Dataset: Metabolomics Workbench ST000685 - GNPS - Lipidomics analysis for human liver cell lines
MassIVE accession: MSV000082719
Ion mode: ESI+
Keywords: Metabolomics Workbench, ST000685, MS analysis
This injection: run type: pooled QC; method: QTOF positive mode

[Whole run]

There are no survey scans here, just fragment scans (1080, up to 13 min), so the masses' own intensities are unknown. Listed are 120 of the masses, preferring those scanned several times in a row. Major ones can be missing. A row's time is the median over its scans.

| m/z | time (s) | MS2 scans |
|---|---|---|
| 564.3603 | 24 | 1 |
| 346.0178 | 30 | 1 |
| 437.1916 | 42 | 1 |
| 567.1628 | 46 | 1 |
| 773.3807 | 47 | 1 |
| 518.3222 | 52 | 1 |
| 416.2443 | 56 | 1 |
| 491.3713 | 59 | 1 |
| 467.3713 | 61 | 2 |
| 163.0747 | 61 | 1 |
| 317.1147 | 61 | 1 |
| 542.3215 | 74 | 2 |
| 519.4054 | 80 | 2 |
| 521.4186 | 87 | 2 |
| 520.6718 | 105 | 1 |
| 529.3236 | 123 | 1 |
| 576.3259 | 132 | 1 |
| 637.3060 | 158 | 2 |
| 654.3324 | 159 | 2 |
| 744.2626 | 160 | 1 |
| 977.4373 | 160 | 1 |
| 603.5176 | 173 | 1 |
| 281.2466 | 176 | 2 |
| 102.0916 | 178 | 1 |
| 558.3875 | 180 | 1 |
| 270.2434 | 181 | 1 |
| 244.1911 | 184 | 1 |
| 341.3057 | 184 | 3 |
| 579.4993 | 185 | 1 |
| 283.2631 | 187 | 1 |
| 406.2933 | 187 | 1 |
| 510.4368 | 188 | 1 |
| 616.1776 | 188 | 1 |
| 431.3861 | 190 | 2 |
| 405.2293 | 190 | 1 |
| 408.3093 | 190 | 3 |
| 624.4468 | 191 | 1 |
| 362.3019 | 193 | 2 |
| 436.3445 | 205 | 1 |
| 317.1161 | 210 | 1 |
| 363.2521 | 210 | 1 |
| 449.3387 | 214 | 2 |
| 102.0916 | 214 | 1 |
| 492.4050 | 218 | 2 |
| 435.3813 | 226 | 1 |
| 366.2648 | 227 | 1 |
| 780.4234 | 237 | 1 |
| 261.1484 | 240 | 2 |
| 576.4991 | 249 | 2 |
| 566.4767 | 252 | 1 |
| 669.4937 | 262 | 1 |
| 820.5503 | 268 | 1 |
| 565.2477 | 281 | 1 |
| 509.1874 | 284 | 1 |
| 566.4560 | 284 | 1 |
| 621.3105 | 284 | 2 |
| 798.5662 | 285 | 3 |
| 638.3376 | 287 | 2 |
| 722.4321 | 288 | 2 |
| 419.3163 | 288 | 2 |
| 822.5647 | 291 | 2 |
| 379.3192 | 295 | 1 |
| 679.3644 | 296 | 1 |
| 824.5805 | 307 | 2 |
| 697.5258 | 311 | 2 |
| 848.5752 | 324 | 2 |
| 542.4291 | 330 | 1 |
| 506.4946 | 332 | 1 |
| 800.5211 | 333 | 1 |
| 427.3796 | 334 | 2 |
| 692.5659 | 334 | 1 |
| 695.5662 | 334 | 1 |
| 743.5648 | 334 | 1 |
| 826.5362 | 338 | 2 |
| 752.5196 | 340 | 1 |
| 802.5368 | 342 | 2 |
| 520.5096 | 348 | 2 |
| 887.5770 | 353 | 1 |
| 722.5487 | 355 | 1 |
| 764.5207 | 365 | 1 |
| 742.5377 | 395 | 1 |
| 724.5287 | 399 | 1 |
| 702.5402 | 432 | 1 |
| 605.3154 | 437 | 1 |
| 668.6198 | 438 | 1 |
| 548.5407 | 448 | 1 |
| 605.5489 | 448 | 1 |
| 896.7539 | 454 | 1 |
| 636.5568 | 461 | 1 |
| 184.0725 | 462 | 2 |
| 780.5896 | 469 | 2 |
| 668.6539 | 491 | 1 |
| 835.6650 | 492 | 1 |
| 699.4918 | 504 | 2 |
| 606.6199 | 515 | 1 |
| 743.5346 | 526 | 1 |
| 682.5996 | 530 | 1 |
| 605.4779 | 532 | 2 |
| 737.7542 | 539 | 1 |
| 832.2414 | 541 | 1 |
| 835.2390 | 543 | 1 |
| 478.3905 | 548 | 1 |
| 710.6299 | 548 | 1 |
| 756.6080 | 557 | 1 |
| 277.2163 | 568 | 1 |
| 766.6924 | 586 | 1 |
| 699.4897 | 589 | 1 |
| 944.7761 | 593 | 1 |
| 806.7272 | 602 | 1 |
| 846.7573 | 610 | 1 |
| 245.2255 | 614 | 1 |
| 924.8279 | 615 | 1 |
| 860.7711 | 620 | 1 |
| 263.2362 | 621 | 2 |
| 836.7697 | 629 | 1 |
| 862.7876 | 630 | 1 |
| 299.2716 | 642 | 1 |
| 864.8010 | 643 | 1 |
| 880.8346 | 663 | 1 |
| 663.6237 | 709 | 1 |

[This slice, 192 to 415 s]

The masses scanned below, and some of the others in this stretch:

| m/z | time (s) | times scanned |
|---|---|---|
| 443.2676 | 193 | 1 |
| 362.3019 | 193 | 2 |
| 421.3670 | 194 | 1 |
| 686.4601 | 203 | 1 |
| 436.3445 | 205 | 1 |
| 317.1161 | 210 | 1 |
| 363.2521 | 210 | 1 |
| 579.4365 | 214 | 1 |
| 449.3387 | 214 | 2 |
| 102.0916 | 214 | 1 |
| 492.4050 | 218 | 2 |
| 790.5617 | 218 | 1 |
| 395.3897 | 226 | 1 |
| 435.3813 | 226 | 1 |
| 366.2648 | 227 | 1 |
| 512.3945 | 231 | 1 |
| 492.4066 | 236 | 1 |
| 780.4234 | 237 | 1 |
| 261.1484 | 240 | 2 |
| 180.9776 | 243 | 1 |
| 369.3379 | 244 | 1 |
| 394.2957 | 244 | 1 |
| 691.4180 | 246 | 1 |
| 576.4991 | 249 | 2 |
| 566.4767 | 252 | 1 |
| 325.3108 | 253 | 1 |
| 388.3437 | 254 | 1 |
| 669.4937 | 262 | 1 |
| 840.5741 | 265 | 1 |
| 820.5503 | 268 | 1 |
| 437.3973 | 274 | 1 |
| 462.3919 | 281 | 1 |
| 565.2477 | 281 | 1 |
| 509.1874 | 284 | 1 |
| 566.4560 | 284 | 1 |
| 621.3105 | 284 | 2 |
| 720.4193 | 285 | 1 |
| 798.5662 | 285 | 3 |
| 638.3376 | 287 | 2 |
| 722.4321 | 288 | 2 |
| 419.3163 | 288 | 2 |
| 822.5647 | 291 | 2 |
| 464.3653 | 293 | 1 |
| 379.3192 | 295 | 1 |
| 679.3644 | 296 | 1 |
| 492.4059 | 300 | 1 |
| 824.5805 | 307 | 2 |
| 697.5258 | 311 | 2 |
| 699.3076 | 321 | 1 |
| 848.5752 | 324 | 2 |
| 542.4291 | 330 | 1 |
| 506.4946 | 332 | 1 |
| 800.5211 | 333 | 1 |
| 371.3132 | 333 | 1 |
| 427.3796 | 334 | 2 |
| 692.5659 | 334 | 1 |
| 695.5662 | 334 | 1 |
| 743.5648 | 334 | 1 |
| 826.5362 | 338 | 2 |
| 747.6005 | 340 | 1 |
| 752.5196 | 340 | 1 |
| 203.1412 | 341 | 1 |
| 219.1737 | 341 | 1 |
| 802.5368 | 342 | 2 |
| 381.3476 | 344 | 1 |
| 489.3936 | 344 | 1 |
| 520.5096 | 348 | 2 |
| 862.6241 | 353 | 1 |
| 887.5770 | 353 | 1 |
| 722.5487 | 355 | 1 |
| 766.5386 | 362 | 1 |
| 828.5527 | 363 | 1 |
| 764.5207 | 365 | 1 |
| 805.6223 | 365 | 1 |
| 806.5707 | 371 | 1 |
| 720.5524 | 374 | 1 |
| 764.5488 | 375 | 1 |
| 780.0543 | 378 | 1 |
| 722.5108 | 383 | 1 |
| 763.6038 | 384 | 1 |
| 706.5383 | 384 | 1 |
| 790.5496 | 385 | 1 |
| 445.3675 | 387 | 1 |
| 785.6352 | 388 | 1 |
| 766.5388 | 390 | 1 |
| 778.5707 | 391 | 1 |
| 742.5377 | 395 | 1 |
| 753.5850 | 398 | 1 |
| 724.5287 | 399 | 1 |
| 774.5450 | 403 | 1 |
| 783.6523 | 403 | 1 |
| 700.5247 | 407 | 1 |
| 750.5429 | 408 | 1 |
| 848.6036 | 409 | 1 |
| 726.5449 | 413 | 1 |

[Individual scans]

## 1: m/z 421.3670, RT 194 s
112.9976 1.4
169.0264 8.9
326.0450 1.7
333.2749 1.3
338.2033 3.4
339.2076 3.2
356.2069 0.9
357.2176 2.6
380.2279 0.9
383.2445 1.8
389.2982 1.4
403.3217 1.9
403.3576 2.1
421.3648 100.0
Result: Ion formula probably C27H49O3+.

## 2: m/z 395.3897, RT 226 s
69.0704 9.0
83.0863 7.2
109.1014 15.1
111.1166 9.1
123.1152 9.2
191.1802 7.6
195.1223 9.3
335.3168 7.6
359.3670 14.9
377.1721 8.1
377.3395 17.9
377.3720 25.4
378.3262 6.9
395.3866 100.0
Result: Ion formula probably C26H51O2+.

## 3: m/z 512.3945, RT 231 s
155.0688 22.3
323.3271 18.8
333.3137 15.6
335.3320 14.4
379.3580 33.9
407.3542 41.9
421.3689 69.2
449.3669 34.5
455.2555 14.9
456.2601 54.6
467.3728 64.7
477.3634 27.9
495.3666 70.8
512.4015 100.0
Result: Precursor loses NH3 to 495.3666, CH3NO to 467.3728. Ranked ion formulas (unconfirmed): C29H54NO6+, score 0.87. Top candidate: [M+NH4]+ of C29H50O6. Assuming C29H54NO6+: assigned product ions: 495.3666 C29H51O6+, 467.3728 C28H51O5+, 421.3689 C27H49O3+, 379.3580 C25H47O2+, 335.3320 C23H43O+, 333.3137 C23H41O+, 155.0688 C8H11O3+. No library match.

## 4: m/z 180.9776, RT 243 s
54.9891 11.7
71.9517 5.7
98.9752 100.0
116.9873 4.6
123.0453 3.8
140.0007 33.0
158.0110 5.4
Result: Reads as inorganic or metal-containing ion. Confidence 0.80.

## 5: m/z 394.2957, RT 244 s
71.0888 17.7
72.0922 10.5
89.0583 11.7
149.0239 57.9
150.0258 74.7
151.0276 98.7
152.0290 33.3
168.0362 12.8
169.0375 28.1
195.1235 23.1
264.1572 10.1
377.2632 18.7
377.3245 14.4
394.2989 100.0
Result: Low-mass fragments fit 89.0583 C4H9O2+. No confident formula. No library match.

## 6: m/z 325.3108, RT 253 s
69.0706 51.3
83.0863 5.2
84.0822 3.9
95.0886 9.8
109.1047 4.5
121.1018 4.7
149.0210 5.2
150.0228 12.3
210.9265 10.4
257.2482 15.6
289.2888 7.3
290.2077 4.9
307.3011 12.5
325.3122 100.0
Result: Precursor loses 2 H2O to 289.2888, C5H8 to 257.2482. Ranked ion formulas (unconfirmed): C21H41O2+, score 0.92. Top candidate: [M+H]+ of C21H40O2. Assuming C21H41O2+: fragment formulas: 289.2888 C21H37+, 257.2482 C16H33O2+, 121.1018 C9H13+, 83.0863 C6H11+, 69.0706 C5H9+. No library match.

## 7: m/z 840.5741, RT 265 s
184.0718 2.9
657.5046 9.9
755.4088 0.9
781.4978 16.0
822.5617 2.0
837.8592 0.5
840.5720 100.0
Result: Ion formula probably C46H83NO10P+. Another ion of the same compound would help confirm this. Confidence 0.54.
Annotated peaks:
184.0718 = C5H15NO4P+
781.4978 = C43H74O10P+ loss of C3H9N
822.5617 = C46H81NO9P+ loss of H2O
840.5720 = precursor

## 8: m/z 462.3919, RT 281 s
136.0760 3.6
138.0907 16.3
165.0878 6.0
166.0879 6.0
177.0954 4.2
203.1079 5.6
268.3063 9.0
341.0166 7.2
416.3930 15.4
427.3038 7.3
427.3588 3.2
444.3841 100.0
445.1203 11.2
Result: Ranked ion formulas (unconfirmed): C29H52NO3+, score 0.81. Top candidate: [M+H]+ of C29H51NO3. Assuming C29H52NO3+: fragments: 444.3841 C29H50NO2+, 138.0907 C8H12NO+. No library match.

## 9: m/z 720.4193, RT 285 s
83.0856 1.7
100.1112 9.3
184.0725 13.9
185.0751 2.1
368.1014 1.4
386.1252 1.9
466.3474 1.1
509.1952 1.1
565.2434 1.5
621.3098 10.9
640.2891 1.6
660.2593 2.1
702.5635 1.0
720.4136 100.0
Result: Low-mass fragments fit 100.1112 C6H14N+, 83.0856 C6H11+. No confident formula. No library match.

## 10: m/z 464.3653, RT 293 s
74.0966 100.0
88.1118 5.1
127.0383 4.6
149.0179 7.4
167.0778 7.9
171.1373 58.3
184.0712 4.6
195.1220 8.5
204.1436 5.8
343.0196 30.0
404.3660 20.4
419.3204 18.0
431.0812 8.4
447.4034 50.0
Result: Low-mass fragments fit 88.1118 C5H14N+, 74.0966 C4H12N+. No confident formula. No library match.

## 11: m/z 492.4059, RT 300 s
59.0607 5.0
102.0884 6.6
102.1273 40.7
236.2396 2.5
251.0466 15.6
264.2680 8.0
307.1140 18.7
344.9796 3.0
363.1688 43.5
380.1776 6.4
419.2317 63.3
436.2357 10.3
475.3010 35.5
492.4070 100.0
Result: Low-mass fragments fit 102.1273 C6H16N+, 59.0607 C2H7N2+. No confident formula. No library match.

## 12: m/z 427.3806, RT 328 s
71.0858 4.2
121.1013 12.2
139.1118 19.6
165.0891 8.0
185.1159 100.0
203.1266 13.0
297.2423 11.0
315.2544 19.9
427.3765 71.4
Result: Ion C26H51O4+, likely [M+H]+ of C26H50O4; structure open. Confidence 0.97. Class: Fatty Acyls.
Annotated peaks:
71.0858 = C5H11+
121.1013 = C9H13+
139.1118 = C9H15O+
185.1159 = C10H17O3+
203.1266 = C10H19O4+
297.2423 = C18H33O3+
315.2544 = C18H35O4+
427.3765 = precursor
Candidates for C26H50O4 [M+H]+, with the chance of each:
7% bis (2ethylhexyl) sebacate, CCCCC(CC)COC(=O)CCCCCCCCC(=O)OCC(CC)CCCC
6% Dioctyl sebacate, CCCCCCCCOC(=O)CCCCCCCCC(=O)OCCCCCCCC
87% none of these

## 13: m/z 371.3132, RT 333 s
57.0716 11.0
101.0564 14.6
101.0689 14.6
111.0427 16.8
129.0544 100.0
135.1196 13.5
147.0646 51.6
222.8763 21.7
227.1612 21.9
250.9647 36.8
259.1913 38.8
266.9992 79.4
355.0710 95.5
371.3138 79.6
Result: Ion C22H43O4+, likely [M+H]+ of C22H42O4; structure open.

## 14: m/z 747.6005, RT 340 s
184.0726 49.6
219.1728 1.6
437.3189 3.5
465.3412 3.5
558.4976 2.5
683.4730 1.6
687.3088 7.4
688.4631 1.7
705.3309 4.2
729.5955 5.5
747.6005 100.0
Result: Probably SM 36:1;O3, C41H83N2O7P, as [M+H]+. Confidence 0.72.
Annotated peaks:
184.0726 = C5H15NO4P+
465.3412 = C23H50N2O5P+
558.4976 = C33H69NO3P+
747.6005 = precursor

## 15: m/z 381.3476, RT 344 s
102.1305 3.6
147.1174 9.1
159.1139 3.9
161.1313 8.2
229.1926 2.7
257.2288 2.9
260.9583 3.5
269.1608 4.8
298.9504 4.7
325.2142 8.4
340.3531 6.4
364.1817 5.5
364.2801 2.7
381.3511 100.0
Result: Low-mass fragments fit 147.1174 C11H15+. No confident formula. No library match.

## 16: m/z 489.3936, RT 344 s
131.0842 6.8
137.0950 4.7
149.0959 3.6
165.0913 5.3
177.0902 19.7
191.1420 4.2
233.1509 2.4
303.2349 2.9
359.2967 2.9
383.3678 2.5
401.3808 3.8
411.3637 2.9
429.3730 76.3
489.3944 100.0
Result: Ion formula C31H53O4+; adduct and structure open. Confidence 0.98.
Annotated peaks:
131.0842 = C10H11+
137.0950 = C9H13O+
149.0959 = C10H13O+
165.0913 = C10H13O2+
177.0902 = C11H13O2+
191.1420 = C13H19O+
429.3730 = C29H49O2+ loss of C2H4O2
489.3944 = precursor

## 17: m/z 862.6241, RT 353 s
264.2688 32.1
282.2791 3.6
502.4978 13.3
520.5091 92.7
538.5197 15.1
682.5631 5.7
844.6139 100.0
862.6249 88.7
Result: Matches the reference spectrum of Hex2Cer 18:1;O2/16:0: C46H87NO13, ion [M+H]+. Double-bond positions are not determined. Class: dihexosylceramide.
Annotated peaks:
264.2688 = C18H34N+
282.2791 = C18H36NO+
502.4978 = C34H64NO+
520.5091 = C34H66NO2+
538.5197 = C34H68NO3+
682.5631 = C40H76NO7+
844.6139 = C46H86NO12+ loss of H2O
862.6249 = precursor

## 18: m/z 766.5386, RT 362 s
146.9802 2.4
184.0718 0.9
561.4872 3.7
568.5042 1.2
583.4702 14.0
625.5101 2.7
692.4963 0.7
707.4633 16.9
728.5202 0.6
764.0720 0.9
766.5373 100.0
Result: Ion C41H78NNaO8P+, likely [M+Na]+ of C41H78NO8P; structure open. Confidence 0.98. Class: Glycerophospholipids.
Annotated peaks:
707.4633 = C38H69NaO8P+ loss of C3H9N
766.5373 = precursor

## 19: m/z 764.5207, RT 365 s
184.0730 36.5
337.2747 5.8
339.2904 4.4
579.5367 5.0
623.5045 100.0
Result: Ion formula C43H75NO8P+; adduct and structure open. Confidence 0.99. Class: Glycerophospholipids.
Annotated peaks:
184.0730 = C5H15NO4P+
337.2747 = C21H37O3+
339.2904 = C21H39O3+
623.5045 = C41H67O4+

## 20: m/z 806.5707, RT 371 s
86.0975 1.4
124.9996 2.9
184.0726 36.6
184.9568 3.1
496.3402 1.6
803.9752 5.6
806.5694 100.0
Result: Lipid: PC 38:6 (C46H80NO8P, [M+H]+). Only the total of carbons and double bonds is known.
Annotated peaks:
124.9996 = C2H6O4P+
184.0726 = C5H15NO4P+
806.5694 = precursor

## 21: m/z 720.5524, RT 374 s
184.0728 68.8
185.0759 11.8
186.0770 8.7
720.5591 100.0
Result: PC 31:0, C39H78NO8P, [M+H]+; phosphatidylcholine by its class-specific fragments.
Annotated peaks:
184.0728 = C5H15NO4P+
720.5591 = precursor

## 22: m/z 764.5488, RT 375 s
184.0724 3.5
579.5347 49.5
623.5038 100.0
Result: Ion C40H79NO10P+, likely [M+H]+ of C40H78NO10P; structure open. Confidence 0.97. Class: Glycerophospholipids.
Annotated peaks:
579.5347 = C37H71O4+

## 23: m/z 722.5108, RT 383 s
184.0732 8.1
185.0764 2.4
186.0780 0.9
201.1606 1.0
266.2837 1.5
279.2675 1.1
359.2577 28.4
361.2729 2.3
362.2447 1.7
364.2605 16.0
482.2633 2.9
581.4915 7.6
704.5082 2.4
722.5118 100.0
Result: Ion formula C41H73NO7P+; adduct and structure open. Confidence 1.00. Class: Glycerophospholipids.
Annotated peaks:
184.0732 = C5H15NO4P+
266.2837 = C18H36N+
359.2577 = C23H35O3+
361.2729 = C23H37O3+
482.2633 = C25H41NO6P+
581.4915 = C39H65O3+
722.5118 = precursor

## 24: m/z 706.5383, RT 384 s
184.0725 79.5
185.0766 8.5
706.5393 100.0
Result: Ion C38H77NO8P+, likely [M+H]+ of C38H76NO8P; structure open. Confidence 1.00. Class: Glycerophospholipids.
Annotated peaks:
184.0725 = C5H15NO4P+
706.5393 = precursor

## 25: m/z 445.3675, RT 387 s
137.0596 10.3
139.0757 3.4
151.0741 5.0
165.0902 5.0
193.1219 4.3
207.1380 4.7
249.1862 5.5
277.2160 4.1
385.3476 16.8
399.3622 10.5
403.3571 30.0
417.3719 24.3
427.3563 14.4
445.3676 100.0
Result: Ion formula C29H49O3+; adduct and structure open. Confidence 0.97. Class: Prenol lipids.
Annotated peaks:
137.0596 = C8H9O2+
139.0757 = C8H11O2+
151.0741 = C9H11O2+
165.0902 = C10H13O2+
193.1219 = C12H17O2+
207.1380 = C13H19O2+
277.2160 = C18H29O2+
385.3476 = C27H45O+ loss of C2H4O2
399.3622 = C28H47O+ loss of CH2O2
403.3571 = C27H47O2+ loss of C2H2O
417.3719 = C28H49O2+ loss of CO
427.3563 = C29H47O2+ loss of H2O
445.3676 = precursor

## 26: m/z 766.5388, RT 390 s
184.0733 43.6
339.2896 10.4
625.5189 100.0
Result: Ion formula C43H77NO8P+; adduct and structure open. Confidence 1.00. Class: Glycerophospholipids.
Annotated peaks:
184.0733 = C5H15NO4P+
339.2896 = C21H39O3+
625.5189 = C41H69O4+

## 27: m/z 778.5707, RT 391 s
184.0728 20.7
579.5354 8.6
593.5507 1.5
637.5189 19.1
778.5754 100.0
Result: Formula only (level 4): ion C45H81NO7P+; adduct uncertain.
Annotated peaks:
184.0728 = C5H15NO4P+
579.5354 = C37H71O4+
593.5507 = C38H73O4+
778.5754 = precursor

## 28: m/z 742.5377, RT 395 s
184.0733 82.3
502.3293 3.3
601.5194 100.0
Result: Ion formula C41H77NO8P+; adduct and structure open. Confidence 0.98. Class: Glycerophospholipids.
Annotated peaks:
184.0733 = C5H15NO4P+
601.5194 = C39H69O4+

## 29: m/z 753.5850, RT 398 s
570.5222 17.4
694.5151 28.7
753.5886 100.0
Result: [M+Na]+ of SM 36:1;O2, C41H83N2O6P. Confidence 0.95.
Annotated peaks:
694.5151 = C38H74NNaO6P+ loss of C3H9N
753.5886 = precursor

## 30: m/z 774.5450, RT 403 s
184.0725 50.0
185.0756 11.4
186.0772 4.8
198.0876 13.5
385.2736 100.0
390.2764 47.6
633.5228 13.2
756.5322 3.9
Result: Ion formula C45H77NO7P+; adduct and structure open. Confidence 1.00. Class: Glycerophospholipids.
Annotated peaks:
184.0725 = C5H15NO4P+
198.0876 = C6H17NO4P+
385.2736 = C25H37O3+
633.5228 = C43H69O3+

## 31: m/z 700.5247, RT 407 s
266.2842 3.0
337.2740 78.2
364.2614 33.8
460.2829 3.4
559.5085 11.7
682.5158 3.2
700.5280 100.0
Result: Tentatively the lipid PE O-34:3 (C39H74NO7P, [M+H]+). Confidence 0.58.
Annotated peaks:
337.2740 = C21H37O3+
460.2829 = C23H43NO6P+
559.5085 = C37H67O3+
682.5158 = C39H73NO6P+ loss of H2O
700.5280 = precursor

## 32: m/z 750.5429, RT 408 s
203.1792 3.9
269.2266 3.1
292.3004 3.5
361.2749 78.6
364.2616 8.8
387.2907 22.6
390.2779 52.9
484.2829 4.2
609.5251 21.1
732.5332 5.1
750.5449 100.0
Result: Ion C43H77NO7P+, likely [M+H]+ of C43H76NO7P; structure open. Confidence 0.99. Class: Glycerophospholipids.
Annotated peaks:
203.1792 = C15H23+
292.3004 = C20H38N+
484.2829 = C25H43NO6P+
609.5251 = C41H69O3+
732.5332 = C43H75NO6P+ loss of H2O
750.5449 = precursor

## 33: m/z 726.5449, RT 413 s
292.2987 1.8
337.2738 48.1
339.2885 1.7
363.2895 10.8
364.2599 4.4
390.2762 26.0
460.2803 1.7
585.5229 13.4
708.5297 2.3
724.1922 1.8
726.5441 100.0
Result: [M+H]+ of PE O-36:4, C41H76NO7P. Confidence 0.97.
Annotated peaks:
337.2738 = C21H37O3+
363.2895 = C23H39O3+
364.2599 = C18H39NO4P+
585.5229 = C39H69O3+
708.5297 = C41H75NO6P+ loss of H2O
726.5441 = precursor

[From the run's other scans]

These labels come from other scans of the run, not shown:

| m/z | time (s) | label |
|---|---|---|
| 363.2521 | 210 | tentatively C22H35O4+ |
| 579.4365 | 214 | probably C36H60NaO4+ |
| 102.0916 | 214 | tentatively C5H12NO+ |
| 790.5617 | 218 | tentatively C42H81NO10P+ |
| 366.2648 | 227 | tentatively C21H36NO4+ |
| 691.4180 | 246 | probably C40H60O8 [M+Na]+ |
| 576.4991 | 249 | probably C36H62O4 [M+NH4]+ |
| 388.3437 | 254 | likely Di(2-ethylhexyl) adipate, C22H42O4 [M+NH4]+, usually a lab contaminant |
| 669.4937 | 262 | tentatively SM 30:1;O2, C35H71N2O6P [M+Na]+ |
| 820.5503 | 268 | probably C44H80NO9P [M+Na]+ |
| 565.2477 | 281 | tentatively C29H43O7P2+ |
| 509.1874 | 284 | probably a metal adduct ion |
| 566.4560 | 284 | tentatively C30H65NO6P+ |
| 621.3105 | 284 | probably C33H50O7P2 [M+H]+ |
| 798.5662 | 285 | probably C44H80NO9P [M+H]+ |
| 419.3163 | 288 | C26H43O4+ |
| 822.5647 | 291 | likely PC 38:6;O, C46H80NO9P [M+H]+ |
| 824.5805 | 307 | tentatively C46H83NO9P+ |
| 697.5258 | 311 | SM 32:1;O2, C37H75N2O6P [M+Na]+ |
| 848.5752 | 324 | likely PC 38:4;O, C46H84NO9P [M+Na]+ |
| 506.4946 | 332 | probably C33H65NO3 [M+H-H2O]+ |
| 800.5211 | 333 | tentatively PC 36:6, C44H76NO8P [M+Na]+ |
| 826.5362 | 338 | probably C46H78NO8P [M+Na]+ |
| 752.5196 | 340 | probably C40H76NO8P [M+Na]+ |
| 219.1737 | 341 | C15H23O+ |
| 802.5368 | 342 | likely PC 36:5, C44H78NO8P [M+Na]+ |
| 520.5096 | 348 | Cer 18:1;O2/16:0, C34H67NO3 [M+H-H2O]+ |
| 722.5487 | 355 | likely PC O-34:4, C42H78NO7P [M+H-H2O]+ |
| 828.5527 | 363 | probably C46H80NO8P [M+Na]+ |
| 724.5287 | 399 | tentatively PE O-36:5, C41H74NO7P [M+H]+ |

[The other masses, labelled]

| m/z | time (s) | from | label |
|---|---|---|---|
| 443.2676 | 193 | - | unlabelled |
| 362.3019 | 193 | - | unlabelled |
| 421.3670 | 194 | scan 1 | tentatively C27H49O3+ |
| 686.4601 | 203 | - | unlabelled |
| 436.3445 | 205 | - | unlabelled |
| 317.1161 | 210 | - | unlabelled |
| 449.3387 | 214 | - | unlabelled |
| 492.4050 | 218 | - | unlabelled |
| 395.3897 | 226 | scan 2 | tentatively C26H51O2+ |
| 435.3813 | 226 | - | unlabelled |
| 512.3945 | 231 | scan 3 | unlabelled |
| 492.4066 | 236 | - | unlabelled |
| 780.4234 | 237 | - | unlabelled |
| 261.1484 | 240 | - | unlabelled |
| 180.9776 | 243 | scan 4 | probably an inorganic or metal-containing ion |
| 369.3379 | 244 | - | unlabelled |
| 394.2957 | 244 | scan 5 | unlabelled |
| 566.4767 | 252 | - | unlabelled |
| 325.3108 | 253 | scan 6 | unlabelled |
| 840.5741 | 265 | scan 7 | tentatively C46H83NO10P+ |
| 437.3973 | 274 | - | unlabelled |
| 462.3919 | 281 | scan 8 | unlabelled |
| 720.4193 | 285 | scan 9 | unlabelled |
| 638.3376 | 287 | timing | probably [M+NH4]+ of the molecule that gives 621.3105 (C33H50O7P2) |
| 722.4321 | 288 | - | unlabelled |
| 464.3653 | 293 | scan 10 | unlabelled |
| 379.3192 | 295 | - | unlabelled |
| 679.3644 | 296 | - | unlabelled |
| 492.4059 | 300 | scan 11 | unlabelled |
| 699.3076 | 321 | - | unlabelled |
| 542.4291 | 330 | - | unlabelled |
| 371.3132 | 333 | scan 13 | probably C22H42O4 [M+H]+ |
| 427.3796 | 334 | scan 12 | probably C26H50O4 [M+H]+ |
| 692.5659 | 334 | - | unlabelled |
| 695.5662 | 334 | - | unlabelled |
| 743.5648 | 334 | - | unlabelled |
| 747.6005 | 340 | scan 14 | likely SM 36:1;O3, C41H83N2O7P [M+H]+ |
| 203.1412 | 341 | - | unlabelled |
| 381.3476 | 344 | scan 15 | unlabelled |
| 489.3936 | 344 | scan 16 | C31H53O4+ |
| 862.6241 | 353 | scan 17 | putatively Hex2Cer 18:1;O2/16:0, C46H87NO13 [M+H]+ |
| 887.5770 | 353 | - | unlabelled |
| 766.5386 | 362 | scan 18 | probably C41H78NO8P [M+Na]+ |
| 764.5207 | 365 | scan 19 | C43H75NO8P+ |
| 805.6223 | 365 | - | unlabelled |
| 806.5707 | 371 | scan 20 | PC 38:6, C46H80NO8P [M+H]+ |
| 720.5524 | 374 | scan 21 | PC 31:0, C39H78NO8P [M+H]+ |
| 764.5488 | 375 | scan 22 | probably C40H78NO10P [M+H]+ |
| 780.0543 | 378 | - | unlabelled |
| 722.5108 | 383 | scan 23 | C41H73NO7P+ |
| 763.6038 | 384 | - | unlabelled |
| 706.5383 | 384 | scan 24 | probably C38H76NO8P [M+H]+ |
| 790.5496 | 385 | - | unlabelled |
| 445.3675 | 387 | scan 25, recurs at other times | C29H49O3+ (perhaps background, or a peak's tail) |
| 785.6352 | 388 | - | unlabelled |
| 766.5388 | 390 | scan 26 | C43H77NO8P+ |
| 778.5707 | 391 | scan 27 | C45H81NO7P+ |
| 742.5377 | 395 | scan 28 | C41H77NO8P+ |
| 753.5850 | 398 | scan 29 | SM 36:1;O2, C41H83N2O6P [M+Na]+ |
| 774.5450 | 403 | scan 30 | C45H77NO7P+ |
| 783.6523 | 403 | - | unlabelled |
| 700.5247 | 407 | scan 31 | tentatively PE O-34:3, C39H74NO7P [M+H]+ |
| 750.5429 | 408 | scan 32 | probably C43H76NO7P [M+H]+ |
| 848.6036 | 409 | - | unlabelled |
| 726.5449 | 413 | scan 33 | PE O-36:4, C41H76NO7P [M+H]+ |

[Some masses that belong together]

- At 284 s, 2 masses probably come from one molecule, C33H50O7P2: 621.3105 [M+H]+ and 638.3376 [M+NH4]+.